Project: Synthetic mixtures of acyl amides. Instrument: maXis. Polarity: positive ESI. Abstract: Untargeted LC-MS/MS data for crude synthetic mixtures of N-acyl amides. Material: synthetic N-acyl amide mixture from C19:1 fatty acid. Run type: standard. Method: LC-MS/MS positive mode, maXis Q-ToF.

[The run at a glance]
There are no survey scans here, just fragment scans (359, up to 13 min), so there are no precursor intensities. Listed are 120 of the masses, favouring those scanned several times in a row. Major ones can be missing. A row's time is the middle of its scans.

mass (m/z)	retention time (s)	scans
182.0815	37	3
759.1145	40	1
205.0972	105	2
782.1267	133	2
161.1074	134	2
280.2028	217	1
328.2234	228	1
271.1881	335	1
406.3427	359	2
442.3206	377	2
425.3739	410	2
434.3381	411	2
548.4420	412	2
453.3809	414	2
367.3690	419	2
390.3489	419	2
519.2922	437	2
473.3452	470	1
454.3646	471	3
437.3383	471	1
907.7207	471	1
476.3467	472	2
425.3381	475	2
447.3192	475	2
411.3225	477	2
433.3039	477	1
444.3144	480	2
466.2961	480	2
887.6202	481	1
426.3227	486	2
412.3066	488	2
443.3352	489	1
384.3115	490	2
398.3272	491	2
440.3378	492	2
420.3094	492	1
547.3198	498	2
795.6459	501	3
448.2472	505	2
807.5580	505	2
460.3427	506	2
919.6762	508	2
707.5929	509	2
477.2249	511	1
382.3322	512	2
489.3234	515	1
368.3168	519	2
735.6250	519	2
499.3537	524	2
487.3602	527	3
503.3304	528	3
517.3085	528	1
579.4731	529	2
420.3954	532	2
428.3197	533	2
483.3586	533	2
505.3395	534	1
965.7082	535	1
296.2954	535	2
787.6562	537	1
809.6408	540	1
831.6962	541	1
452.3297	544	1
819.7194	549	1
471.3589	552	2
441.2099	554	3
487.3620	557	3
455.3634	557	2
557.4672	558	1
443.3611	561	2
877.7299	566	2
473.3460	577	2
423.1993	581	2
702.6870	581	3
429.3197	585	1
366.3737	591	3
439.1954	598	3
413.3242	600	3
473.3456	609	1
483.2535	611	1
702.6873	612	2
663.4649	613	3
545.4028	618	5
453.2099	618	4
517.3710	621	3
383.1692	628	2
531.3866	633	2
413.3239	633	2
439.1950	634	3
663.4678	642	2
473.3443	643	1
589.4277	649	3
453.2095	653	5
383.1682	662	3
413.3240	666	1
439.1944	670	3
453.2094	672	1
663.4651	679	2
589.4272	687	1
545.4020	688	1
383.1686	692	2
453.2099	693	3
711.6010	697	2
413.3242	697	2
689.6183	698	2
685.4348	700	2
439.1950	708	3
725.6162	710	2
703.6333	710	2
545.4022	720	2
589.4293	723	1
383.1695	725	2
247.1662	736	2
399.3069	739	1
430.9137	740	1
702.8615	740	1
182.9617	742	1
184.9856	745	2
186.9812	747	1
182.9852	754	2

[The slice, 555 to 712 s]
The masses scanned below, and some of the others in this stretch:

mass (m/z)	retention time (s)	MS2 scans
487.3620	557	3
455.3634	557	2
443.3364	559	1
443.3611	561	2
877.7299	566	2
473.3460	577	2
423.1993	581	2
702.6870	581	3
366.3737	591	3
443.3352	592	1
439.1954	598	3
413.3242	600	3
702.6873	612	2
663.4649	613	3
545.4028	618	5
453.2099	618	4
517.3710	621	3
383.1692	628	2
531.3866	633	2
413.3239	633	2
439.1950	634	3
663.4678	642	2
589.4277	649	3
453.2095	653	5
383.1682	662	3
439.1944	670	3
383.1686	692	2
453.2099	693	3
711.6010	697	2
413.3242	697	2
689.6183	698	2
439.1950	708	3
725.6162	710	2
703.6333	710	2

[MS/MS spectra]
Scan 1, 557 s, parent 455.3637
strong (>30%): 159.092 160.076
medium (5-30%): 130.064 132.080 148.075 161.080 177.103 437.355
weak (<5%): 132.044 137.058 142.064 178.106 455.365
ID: Ion C29H47N2O2+, likely [M+H]+ of C29H46N2O2; structure open. Confidence 0.92. Likely class: Indoles and derivatives.

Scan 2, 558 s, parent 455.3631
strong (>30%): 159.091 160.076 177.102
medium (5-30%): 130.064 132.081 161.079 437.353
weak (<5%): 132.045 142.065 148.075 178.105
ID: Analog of FA 20:1 amide of serotonin; mass difference -14.0157, -CH2. Ion C29H47N2O2+, neutral C29H46N2O2. Reads as one CH2 fewer (demethylated form or lower homolog). The formula is firmer than the structure.

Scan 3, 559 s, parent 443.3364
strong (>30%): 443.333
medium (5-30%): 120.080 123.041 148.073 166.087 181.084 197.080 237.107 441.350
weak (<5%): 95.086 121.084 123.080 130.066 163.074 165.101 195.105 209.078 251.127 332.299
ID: Low-mass fragments fit 123.080 C8H11O+, 95.086 C7H11+. No confident formula. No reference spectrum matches.

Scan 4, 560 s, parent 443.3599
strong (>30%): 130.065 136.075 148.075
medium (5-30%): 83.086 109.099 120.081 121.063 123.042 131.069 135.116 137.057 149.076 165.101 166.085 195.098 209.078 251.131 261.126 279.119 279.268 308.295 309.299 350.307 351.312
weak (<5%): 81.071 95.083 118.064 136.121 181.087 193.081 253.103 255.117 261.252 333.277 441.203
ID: Low-mass fragments fit 130.065 C9H8N+, 120.081 C8H10N+, 83.086 C6H11+. No confident formula. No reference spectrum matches.

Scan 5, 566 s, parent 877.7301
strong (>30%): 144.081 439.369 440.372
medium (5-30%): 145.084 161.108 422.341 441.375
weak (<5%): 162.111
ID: Possibly a dimer of the ion at 439.369. Low-mass fragments fit 161.108 C10H13N2+, 144.081 C10H10N+. No confident formula. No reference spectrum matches.

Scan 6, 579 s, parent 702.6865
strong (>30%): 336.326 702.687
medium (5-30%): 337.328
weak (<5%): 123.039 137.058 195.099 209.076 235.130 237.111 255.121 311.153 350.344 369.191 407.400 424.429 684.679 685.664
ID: Ion C45H88N3O2+, likely [M+H]+ of C45H87N3O2; structure open. Confidence 0.87.
Possible structures for C45H87N3O2 [M+H]+ (probability):
  CCCCCCCCC=CCCCCCCCCC(=O)NCCCCNCCCNC(=O)CCCCCCCCC=CCCCCCCCC (in silico) 13%
  something else 87%

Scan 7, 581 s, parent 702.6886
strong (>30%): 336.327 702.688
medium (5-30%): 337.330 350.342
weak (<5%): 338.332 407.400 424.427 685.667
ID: Ion C45H88N3O2+, likely [M+H]+ of C45H87N3O2; structure open. Confidence 0.92.
Possible structures for C45H87N3O2 [M+H]+ (probability):
  CCCCCCCCC=CCCCCCCCCC(=O)NCCCCNCCCNC(=O)CCCCCCCCC=CCCCCCCCC (in silico) 13%
  something else 87%

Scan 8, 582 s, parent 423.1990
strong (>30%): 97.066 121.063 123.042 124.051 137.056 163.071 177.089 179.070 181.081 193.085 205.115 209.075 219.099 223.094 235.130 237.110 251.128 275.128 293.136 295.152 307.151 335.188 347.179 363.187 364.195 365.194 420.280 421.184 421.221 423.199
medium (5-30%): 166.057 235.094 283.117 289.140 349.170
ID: Best ion formula, uncertain: C20H32NaO8+. This scan alone may not settle the call.

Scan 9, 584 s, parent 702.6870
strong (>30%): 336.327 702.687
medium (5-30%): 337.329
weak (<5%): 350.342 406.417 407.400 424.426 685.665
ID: Ion C45H88N3O2+, likely [M+H]+ of C45H87N3O2; structure open. Confidence 0.92.
Possible structures for C45H87N3O2 [M+H]+ (probability):
  CCCCCCCCC=CCCCCCCCCC(=O)NCCCCNCCCNC(=O)CCCCCCCCC=CCCCCCCCC (in silico) 13%
  something else 87%

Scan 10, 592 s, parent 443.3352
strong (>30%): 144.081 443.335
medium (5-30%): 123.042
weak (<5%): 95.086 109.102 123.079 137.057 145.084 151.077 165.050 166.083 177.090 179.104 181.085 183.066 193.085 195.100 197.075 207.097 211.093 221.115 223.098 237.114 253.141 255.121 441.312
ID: Low-mass fragments fit 144.081 C10H10N+, 95.086 C7H11+. No confident formula. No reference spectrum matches.

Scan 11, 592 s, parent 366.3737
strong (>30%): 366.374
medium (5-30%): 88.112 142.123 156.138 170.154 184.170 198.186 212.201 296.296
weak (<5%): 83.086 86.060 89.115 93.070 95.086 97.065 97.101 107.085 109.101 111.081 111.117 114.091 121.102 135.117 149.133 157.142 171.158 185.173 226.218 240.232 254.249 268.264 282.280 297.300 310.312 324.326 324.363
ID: Mass differences fit C4H8 to 310.312. Ion C24H48NO+, likely [M+H]+ of C24H47NO; structure open. Confidence 0.94. Likely class: Fatty Acyls.
Possible structures for C24H47NO [M+H]+ (probability):
  amylamine-C19:1, CCCCCCCCC=CCCCCCCCCC(=O)NCCCCC 20%
  something else 80%

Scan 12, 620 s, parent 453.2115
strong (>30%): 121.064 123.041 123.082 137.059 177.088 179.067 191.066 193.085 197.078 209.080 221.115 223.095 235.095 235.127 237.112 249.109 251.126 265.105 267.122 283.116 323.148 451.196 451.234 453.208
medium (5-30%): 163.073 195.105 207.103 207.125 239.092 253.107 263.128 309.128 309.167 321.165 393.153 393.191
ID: Ion C21H34NaO9+, likely [M+Na]+ of C21H34O9; structure open. Confidence 0.73.

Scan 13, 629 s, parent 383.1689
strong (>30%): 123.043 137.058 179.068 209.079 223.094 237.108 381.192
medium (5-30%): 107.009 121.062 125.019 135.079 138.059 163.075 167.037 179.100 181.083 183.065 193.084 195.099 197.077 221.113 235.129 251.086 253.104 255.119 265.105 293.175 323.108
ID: Ion C17H28NaO8+, likely [M+Na]+ of C17H28O8; structure open. This scan alone may not settle the call. Confidence 0.81.

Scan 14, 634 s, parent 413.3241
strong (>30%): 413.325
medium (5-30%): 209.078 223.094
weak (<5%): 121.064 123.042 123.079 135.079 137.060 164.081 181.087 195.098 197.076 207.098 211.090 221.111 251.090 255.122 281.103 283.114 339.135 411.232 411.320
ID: Low-mass fragments fit 137.060 C8H9O2+, 121.064 C8H9O+. No confident formula. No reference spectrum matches.

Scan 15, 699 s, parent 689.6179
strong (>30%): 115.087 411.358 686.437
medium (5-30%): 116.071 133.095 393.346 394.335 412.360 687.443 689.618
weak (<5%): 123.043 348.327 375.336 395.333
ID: Low-mass fragments fit 116.071 C5H10NO2+, 115.087 C5H11N2O+. No confident formula. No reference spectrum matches.

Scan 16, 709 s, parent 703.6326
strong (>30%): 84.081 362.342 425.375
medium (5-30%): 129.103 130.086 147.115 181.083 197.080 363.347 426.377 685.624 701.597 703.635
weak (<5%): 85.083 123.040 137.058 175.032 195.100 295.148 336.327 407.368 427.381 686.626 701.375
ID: Low-mass fragments fit 129.103 C6H13N2O+, 84.081 C5H10N+. No confident formula. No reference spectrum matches.

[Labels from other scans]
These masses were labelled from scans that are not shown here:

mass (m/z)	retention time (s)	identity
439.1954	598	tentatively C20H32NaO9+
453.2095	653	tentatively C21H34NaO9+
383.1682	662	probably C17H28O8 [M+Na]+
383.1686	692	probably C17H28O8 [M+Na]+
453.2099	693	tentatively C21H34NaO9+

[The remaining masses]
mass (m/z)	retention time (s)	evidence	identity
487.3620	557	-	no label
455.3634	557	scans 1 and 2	probably C29H46N2O2 [M+H]+
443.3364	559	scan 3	no label
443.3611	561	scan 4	no label
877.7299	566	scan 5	no label
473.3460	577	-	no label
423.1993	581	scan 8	tentatively C20H32NaO8+
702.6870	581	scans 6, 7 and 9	probably C45H87N3O2 [M+H]+
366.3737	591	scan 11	probably C24H47NO [M+H]+
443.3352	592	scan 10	no label
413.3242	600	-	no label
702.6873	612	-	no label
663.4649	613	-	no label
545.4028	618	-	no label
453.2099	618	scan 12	probably C21H34O9 [M+Na]+
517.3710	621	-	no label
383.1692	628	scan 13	probably C17H28O8 [M+Na]+
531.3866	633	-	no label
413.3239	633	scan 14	no label
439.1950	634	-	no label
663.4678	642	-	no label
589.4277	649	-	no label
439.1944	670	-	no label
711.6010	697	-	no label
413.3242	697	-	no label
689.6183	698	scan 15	no label
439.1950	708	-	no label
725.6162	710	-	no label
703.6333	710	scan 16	no label